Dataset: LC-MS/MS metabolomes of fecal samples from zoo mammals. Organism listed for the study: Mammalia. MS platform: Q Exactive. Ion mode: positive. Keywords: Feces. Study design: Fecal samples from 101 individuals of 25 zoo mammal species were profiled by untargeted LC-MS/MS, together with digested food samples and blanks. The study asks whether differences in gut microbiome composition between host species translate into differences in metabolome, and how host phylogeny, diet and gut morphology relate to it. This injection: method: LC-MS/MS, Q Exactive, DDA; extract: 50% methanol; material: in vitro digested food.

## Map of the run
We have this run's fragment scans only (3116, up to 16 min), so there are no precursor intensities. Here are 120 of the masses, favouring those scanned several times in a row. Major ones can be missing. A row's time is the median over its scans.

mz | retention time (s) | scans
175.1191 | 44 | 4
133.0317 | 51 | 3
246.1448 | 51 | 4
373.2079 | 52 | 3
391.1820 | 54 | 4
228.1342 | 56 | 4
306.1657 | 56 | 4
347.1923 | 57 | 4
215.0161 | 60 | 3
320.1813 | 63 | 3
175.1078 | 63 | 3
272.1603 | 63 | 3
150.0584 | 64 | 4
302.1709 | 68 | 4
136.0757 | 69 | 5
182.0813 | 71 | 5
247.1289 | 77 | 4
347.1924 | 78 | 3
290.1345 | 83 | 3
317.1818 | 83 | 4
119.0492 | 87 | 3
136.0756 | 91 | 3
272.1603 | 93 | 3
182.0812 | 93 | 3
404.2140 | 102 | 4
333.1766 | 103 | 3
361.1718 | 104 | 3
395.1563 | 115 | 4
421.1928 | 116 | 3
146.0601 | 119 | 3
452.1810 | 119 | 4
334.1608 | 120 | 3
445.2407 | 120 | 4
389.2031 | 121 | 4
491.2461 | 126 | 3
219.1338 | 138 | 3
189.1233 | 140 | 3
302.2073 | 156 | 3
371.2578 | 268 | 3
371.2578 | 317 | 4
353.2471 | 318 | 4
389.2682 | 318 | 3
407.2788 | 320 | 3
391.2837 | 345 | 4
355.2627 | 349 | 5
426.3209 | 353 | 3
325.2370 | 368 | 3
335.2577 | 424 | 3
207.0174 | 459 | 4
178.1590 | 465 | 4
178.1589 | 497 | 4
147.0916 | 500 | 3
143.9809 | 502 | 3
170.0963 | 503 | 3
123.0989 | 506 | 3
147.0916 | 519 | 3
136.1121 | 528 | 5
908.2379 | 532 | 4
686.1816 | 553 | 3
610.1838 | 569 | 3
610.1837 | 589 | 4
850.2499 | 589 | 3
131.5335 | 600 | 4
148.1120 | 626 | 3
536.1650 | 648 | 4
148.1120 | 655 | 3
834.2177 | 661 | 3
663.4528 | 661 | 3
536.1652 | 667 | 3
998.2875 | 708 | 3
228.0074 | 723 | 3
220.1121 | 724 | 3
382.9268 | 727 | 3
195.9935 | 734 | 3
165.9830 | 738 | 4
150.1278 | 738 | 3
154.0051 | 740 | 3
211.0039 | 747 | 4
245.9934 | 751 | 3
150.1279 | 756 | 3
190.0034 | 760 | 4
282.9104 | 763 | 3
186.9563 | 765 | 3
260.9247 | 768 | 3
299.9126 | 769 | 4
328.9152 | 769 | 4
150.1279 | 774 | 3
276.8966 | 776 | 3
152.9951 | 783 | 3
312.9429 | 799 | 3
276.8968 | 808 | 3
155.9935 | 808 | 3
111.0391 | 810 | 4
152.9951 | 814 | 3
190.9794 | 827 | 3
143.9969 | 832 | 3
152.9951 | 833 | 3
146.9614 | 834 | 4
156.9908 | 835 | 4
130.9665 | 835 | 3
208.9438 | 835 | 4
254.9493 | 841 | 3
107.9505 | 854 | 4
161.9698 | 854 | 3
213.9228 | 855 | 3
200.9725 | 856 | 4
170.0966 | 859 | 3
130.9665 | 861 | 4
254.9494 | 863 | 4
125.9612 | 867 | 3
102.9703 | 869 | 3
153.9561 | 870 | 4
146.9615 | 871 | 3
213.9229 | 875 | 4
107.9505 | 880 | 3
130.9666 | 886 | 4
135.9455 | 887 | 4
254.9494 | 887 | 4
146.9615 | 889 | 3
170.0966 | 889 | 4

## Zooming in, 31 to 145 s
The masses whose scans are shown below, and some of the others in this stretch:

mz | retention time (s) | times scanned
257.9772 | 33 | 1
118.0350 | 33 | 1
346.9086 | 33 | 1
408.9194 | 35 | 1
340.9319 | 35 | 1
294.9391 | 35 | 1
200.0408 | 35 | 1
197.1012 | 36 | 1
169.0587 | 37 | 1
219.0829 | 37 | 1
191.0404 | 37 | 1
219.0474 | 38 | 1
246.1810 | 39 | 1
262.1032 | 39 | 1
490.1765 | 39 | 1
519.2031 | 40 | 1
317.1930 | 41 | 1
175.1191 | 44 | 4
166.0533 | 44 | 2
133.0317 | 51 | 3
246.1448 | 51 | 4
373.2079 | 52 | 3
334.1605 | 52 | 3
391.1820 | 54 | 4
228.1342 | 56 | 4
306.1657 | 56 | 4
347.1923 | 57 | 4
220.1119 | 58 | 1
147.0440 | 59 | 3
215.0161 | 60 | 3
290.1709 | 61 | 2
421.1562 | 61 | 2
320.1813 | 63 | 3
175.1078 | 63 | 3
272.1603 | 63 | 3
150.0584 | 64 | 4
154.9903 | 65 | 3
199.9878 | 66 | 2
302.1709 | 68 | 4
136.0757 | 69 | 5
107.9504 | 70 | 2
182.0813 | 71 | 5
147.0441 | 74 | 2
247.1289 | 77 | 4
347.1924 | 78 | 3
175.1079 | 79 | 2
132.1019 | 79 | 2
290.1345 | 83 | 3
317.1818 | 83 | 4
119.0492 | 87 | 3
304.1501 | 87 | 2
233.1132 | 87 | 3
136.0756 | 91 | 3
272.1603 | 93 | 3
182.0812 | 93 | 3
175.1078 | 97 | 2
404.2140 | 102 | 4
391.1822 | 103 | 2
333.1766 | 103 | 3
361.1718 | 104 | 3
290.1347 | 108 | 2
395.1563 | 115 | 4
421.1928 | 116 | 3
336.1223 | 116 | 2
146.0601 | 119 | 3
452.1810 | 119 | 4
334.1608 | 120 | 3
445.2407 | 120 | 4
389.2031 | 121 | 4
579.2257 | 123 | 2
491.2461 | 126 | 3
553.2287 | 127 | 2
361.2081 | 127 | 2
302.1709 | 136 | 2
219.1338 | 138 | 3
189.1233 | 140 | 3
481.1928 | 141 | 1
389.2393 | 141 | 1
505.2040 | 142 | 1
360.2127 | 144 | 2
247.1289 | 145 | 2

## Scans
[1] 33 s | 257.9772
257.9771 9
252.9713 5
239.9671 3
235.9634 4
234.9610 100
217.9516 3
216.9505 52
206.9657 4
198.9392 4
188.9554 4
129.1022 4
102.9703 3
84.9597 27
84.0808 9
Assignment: Reads as inorganic or metal-containing ion.

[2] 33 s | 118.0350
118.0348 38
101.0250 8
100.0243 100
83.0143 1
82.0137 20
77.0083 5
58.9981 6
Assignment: Probably not a sample metabolite as such: magnesium adduct ion, MgC2H8NO3+.

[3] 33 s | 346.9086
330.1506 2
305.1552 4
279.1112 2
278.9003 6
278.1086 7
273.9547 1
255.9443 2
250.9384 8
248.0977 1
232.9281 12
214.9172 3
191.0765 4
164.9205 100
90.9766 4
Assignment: Reads as inorganic or metal-containing ion.

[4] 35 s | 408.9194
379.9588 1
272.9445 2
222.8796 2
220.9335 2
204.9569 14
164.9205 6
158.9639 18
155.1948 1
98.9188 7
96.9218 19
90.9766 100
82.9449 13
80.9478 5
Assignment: Reads as inorganic or metal-containing ion.

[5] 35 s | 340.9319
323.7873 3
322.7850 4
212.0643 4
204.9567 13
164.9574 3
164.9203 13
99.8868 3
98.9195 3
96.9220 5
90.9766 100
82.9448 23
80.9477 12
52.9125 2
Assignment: Reads as inorganic or metal-containing ion.

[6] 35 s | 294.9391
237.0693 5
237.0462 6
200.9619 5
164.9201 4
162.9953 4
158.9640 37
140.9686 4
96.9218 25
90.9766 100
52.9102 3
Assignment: Reads as salt cluster ion.

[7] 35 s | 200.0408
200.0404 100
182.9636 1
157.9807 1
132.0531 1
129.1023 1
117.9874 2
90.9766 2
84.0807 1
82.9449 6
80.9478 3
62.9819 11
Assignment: Reads as inorganic or metal-containing ion.

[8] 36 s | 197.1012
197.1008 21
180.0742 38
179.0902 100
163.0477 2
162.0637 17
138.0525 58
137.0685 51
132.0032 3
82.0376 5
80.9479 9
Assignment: [M+Na]+ of Arginine (C6H14N4O2); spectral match. N=C(N)NCCCC(N)C(=O)O.
Peak formulas, by exact mass: m/z 137.0685 C5H10N2NaO+ loss of CH4N2O; m/z 138.0525 C5H9NNaO2+ loss of CH5N3; m/z 179.0902 C6H12N4NaO+ loss of H2O; m/z 180.0742 C6H11N3NaO2+ loss of NH3; m/z 197.1008 C6H14N4NaO2+ precursor

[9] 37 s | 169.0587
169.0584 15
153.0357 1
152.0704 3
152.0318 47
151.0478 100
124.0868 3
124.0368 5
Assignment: [M+Na]+ of C5H10N2O3: Glutamine, NC(=O)CCC(N)C(=O)O. Class: Carboxylic acids and derivatives.
Peak formulas, by exact mass: m/z 124.0368 C4H7NNaO2+ loss of CH3NO; m/z 151.0478 C5H8N2NaO2+ loss of H2O; m/z 152.0318 C5H7NNaO3+ loss of NH3; m/z 169.0584 C5H10N2NaO3+ precursor
Structure candidates for C5H10N2O3 [M+Na]+, most likely first: Glutamine, NC(=O)CCC(N)C(=O)O 0.94; not listed 0.06

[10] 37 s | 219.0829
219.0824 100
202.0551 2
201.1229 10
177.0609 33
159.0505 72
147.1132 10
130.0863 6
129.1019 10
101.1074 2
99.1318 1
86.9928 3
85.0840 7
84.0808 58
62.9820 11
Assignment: Elutes with scan 8, and together they fit one molecule, C6H14N4O2, as [M+Na]+ there and [M+2Na-H]+ here. From this scan alone: No formula scored well. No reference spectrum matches.

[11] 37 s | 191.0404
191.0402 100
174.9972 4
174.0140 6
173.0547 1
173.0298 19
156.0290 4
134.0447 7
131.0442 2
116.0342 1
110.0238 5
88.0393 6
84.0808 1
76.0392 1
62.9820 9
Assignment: Comes out with scan 9, and the two masses fit one molecule, C5H10N2O3, as [M+Na]+ there and [M+2Na-H]+ here. Going by this scan only: Mass differences fit NH3 to 174.0140, H2O to 173.0298. No formula scored well. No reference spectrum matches.

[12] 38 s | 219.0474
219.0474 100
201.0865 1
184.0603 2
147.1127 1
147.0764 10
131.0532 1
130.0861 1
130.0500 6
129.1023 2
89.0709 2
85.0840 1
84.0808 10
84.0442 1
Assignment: Low-mass fragments fit 84.0442 C4H6NO+. No formula scored well. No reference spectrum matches.

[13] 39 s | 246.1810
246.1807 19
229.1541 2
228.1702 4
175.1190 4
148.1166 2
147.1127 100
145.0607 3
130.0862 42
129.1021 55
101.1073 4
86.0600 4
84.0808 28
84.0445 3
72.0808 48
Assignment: Tentatively Valyllysine, CC(C)C(N)C(=O)NC(CCCCN)C(=O)O or a related isomer (C11H23N3O3, [M+H]+).
Peak formulas, by exact mass: m/z 72.0808 C4H10N+; m/z 84.0808 C5H10N+; m/z 86.0600 C4H8NO+; m/z 129.1021 C6H13N2O+; m/z 130.0862 C6H12NO2+; m/z 147.1127 C6H15N2O2+ loss of C5H9NO; m/z 246.1807 C11H24N3O3+ precursor

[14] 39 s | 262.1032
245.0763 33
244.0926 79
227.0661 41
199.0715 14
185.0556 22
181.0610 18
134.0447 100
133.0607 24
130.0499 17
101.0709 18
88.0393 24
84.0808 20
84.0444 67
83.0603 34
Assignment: Tentatively Gln-Asp, NC(=O)CCC(N)C(=O)NC(CC(=O)O)C(=O)O or a related isomer (C9H15N3O6, [M+H]+).
Peak formulas, by exact mass: m/z 83.0603 C4H7N2+; m/z 84.0444 C4H6NO+; m/z 84.0808 C5H10N+; m/z 88.0393 C3H6NO2+; m/z 101.0709 C4H9N2O+; m/z 130.0499 C5H8NO3+; m/z 133.0607 C4H9N2O3+; m/z 134.0447 C4H8NO4+; m/z 181.0610 C8H9N2O3+; m/z 185.0556 C7H9N2O4+ loss of C2H7NO2; m/z 199.0715 C8H11N2O4+ loss of CH5NO2; m/z 227.0661 C9H11N2O5+ loss of H2O + NH3; m/z 244.0926 C9H14N3O5+ loss of H2O; m/z 245.0763 C9H13N2O6+ loss of NH3

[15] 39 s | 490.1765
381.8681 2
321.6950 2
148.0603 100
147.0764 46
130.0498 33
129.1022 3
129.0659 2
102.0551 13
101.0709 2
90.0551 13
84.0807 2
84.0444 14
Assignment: Probably not a sample metabolite as such: magnesium adduct ion, MgC17H30N4O11+.

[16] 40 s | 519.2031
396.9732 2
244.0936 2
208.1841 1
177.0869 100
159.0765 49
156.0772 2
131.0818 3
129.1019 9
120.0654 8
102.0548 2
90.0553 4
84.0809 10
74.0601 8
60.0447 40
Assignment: Low-mass fragments fit 159.0765 C6H11N2O3+, 129.1019 C6H13N2O+, 120.0654 C4H10NO3+, 84.0809 C5H10N+, 74.0601 C3H8NO+, 60.0447 C2H6NO+. No formula scored well. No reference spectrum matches.

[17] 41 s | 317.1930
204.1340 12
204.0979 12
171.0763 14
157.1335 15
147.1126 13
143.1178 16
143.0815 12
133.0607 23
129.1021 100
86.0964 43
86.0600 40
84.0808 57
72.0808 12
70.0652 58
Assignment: Ion C12H25N6O4+, likely [M+H]+ of C12H24N6O4; structure open. A better scan would help confirm this.
Peak formulas, by exact mass: m/z 70.0652 C4H8N+; m/z 72.0808 C4H10N+; m/z 84.0808 C5H10N+; m/z 86.0600 C4H8NO+; m/z 86.0964 C5H12N+; m/z 129.1021 C6H13N2O+; m/z 133.0607 C4H9N2O3+; m/z 143.0815 C6H11N2O2+; m/z 143.1178 C7H15N2O+; m/z 147.1126 C6H15N2O2+; m/z 157.1335 C8H17N2O+; m/z 171.0763 C7H11N2O3+; m/z 204.0979 C7H14N3O4+; m/z 204.1340 C8H18N3O3+

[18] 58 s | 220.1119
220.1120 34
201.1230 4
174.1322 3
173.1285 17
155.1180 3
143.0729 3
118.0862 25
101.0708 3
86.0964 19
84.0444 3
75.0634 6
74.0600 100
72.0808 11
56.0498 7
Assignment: Ion formula C16H14N+; adduct and structure open. A better scan would help confirm this. Some main peaks are unassigned, so the spectrum may be mixed.

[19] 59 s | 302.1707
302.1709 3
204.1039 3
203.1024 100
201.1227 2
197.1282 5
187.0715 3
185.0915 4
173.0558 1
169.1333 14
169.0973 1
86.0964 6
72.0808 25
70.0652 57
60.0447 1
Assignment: Tentatively Val-Pro-Ser, CC(C)C(N)C(=O)N1CCCC1C(=O)NC(CO)C(=O)O or a related isomer (C13H23N3O5, [M+H]+). Class: Polypeptides.
Peak formulas, by exact mass: m/z 70.0652 C4H8N+; m/z 72.0808 C4H10N+; m/z 86.0964 C5H12N+; m/z 169.1333 C9H17N2O+; m/z 197.1282 C10H17N2O2+; m/z 203.1024 C8H15N2O4+ loss of C5H9NO; m/z 302.1709 C13H24N3O5+ precursor

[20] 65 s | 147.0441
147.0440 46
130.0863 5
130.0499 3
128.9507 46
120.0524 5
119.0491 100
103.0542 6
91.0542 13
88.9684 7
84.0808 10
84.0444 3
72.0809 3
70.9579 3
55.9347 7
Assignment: Mass differences fit CO to 119.0491. Low-mass fragments fit 103.0542 C8H7+, 91.0542 C7H7+, 84.0808 C5H10N+. No formula scored well. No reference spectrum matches.

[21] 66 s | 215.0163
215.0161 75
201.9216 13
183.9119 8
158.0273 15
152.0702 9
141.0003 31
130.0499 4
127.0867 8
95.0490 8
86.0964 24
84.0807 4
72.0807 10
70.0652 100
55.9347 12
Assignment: No formula scored well. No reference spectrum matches.

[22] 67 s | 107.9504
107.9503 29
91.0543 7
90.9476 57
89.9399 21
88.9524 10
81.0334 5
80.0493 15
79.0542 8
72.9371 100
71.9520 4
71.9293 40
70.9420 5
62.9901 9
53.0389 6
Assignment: Reads as inorganic or metal-containing ion.

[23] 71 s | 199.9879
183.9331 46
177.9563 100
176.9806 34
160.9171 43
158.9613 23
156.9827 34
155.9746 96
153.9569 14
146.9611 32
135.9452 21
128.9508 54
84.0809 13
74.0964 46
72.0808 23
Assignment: Reads as inorganic or metal-containing ion.

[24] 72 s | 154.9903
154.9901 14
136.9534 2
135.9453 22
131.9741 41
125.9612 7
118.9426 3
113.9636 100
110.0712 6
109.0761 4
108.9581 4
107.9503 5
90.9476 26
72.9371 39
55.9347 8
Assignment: Reads as inorganic or metal-containing ion.

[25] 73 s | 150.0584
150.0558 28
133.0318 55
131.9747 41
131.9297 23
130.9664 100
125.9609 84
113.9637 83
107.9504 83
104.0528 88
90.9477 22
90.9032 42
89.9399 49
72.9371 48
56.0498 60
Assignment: Ion formula C5H12NO2S+; adduct and structure open. May be an in-source fragment.

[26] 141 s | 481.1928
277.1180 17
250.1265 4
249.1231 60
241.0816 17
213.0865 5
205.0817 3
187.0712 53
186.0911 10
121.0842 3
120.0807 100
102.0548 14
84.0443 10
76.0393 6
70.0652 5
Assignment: Ion C21H29N4O9+, likely [M+H]+ of C21H28N4O9; structure open. Class: Polypeptides.
Peak formulas, by exact mass: m/z 70.0652 C4H8N+; m/z 76.0393 C2H6NO2+; m/z 84.0443 C4H6NO+; m/z 102.0548 C4H8NO2+; m/z 120.0807 C8H10N+; m/z 186.0911 C12H12NO+; m/z 187.0712 C7H11N2O4+; m/z 213.0865 C9H13N2O4+; m/z 241.0816 C10H13N2O5+; m/z 249.1231 C13H17N2O3+; m/z 277.1180 C14H17N2O4+
Structure candidates for C21H28N4O9 [M+H]+, most likely first: NC(Cc1ccccc1)C(=O)NC(CCC(=O)O)C(=O)NC(CCC(=O)O)C(=O)NCC(=O)O (in silico) 0.20; not listed 0.80

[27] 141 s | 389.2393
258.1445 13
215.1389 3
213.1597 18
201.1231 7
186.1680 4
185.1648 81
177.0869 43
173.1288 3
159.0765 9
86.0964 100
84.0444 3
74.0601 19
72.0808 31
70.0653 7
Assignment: Ion C17H33N4O6+, likely [M+H]+ of C17H32N4O6; structure open. Class: Polypeptides.
Peak formulas, by exact mass: m/z 70.0653 C4H8N+; m/z 72.0808 C4H10N+; m/z 74.0601 C3H8NO+; m/z 86.0964 C5H12N+; m/z 159.0765 C6H11N2O3+; m/z 177.0869 C6H13N2O4+; m/z 185.1648 C10H21N2O+; m/z 201.1231 C9H17N2O3+; m/z 213.1597 C11H21N2O2+; m/z 258.1445 C11H20N3O4+

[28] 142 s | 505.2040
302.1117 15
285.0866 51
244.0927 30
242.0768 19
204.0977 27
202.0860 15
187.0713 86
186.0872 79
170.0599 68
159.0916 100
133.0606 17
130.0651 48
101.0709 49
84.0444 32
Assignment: Ion C22H29N6O8+, likely [M+H]+ of C22H28N6O8; structure open.
Peak formulas, by exact mass: m/z 84.0444 C4H6NO+; m/z 101.0709 C4H9N2O+; m/z 130.0651 C9H8N+; m/z 133.0606 C4H9N2O3+; m/z 159.0916 C10H11N2+; m/z 170.0599 C11H8NO+; m/z 186.0872 C7H12N3O3+; m/z 187.0713 C7H11N2O4+; m/z 202.0860 C12H12NO2+; m/z 204.0977 C7H14N3O4+; m/z 242.0768 C9H12N3O5+; m/z 244.0927 C9H14N3O5+; m/z 285.0866 C15H13N2O4+
Structure candidates for C22H28N6O8 [M+H]+, most likely first: NC(=O)CCC(NC(=O)C(CC(=O)O)NC(=O)C(N)Cc1c[nH]c2ccccc12)C(=O)NCC(=O)O (in silico) 0.22; not listed 0.78

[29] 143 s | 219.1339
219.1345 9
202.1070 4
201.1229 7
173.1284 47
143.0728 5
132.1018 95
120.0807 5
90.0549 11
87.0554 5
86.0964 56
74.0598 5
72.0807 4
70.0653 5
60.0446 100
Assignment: [M+H]+ of Serylleucine (C9H18N2O4); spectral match. CC(C)CC(NC(=O)C(N)CO)C(=O)O Regioisomers cannot be ruled out by MS2.
Peak formulas, by exact mass: m/z 60.0446 C2H6NO+; m/z 70.0653 C4H8N+; m/z 72.0807 C4H10N+; m/z 86.0964 C5H12N+; m/z 87.0554 C3H7N2O+; m/z 90.0549 C3H8NO2+; m/z 132.1018 C6H14NO2+ loss of C3H5NO2; m/z 173.1284 C8H17N2O2+ loss of CH2O2; m/z 201.1229 C9H17N2O3+ loss of H2O; m/z 202.1070 C9H16NO4+ loss of NH3; m/z 219.1345 C9H19N2O4+ precursor

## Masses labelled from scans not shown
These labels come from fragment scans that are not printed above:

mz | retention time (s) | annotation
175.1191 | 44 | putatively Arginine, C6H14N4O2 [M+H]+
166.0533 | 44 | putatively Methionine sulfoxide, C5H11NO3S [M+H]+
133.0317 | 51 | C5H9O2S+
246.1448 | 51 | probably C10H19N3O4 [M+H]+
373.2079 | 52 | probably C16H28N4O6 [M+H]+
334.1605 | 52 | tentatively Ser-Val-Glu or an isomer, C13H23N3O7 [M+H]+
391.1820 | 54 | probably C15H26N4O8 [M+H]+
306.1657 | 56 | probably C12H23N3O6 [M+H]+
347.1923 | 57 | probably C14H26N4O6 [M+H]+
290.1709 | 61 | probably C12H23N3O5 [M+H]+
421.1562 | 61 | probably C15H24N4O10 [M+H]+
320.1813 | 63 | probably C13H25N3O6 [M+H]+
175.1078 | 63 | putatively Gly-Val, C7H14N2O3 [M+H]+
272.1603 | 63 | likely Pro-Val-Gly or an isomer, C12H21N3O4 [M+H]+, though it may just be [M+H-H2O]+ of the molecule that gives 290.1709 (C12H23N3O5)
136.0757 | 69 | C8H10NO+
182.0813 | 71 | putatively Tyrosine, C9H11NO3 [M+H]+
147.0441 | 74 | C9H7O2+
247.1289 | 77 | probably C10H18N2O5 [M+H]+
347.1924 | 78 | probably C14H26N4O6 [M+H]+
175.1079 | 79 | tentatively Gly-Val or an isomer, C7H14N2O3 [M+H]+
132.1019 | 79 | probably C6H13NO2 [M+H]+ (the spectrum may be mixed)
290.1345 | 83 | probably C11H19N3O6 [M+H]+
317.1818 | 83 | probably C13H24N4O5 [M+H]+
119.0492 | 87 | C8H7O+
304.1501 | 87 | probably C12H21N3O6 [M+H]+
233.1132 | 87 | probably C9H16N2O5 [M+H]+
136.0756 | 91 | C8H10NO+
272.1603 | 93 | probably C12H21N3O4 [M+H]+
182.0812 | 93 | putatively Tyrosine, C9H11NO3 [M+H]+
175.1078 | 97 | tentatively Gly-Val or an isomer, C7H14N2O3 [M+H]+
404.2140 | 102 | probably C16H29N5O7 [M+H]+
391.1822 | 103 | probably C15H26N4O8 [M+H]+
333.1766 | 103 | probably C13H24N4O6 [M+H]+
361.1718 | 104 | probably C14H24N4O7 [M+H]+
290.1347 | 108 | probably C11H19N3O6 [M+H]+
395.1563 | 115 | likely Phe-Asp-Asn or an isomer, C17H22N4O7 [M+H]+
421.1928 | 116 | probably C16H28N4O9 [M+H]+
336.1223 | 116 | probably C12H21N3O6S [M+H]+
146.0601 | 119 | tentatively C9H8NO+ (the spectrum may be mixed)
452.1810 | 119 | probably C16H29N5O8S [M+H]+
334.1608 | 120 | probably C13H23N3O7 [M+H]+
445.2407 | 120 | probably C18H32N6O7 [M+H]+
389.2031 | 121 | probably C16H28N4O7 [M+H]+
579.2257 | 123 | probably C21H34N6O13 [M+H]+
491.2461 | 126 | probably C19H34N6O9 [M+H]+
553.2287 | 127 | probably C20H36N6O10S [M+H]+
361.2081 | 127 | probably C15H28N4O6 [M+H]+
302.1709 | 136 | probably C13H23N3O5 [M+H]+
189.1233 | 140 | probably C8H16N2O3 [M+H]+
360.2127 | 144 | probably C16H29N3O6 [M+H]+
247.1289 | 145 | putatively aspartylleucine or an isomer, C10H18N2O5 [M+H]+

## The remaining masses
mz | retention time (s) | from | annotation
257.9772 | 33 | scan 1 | probably an inorganic or metal-containing ion
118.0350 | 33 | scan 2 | probably a magnesium adduct ion
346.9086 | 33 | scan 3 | probably an inorganic or metal-containing ion
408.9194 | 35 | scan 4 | probably an inorganic or metal-containing ion
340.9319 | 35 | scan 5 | probably an inorganic or metal-containing ion
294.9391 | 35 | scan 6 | probably a salt cluster ion
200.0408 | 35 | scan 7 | probably an inorganic or metal-containing ion
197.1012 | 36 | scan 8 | putatively Arginine, C6H14N4O2 [M+Na]+
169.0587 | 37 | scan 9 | Glutamine, C5H10N2O3 [M+Na]+
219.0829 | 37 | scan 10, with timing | probably [M+2Na-H]+ of the molecule that gives 197.1012 (putatively Arginine)
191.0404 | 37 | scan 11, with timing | probably [M+2Na-H]+ of the molecule that gives 169.0587 (Glutamine)
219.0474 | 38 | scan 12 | unassigned
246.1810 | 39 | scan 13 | tentatively Valyllysine or an isomer, C11H23N3O3 [M+H]+
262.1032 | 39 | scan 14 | tentatively Gln-Asp or an isomer, C9H15N3O6 [M+H]+
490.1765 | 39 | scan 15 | probably a magnesium adduct ion
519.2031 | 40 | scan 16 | unassigned
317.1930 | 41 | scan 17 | probably C12H24N6O4 [M+H]+
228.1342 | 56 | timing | probably [M+H-H2O]+ of the molecule that gives 246.1448 (C10H19N3O4)
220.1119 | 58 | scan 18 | probably C16H14N+ (the spectrum may be mixed)
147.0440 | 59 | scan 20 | unassigned
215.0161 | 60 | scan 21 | unassigned
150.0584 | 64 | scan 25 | probably C5H12NO2S+
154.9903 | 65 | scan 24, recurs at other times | probably an inorganic or metal-containing ion (perhaps background, or a peak's tail)
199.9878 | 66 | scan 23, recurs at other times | probably an inorganic or metal-containing ion (perhaps background, or a peak's tail)
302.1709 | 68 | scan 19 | tentatively Val-Pro-Ser or an isomer, C13H23N3O5 [M+H]+
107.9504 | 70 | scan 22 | probably an inorganic or metal-containing ion
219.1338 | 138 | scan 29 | putatively Serylleucine or an isomer, C9H18N2O4 [M+H]+
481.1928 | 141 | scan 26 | probably C21H28N4O9 [M+H]+
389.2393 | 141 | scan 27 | probably C17H32N4O6 [M+H]+
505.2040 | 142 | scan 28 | probably C22H28N6O8 [M+H]+

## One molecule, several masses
- At 36 s, 2 masses probably come from one molecule, putatively Arginine (C6H14N4O2): 197.1012 [M+Na]+ and 219.0829 [M+2Na-H]+.
- At 37 s, 2 masses probably come from one molecule, Glutamine (C5H10N2O3): 169.0587 [M+Na]+ and 191.0404 [M+2Na-H]+.
- At 51 s, 2 masses probably come from one molecule, C10H19N3O4: 246.1448 [M+H]+ and 228.1342 [M+H-H2O]+.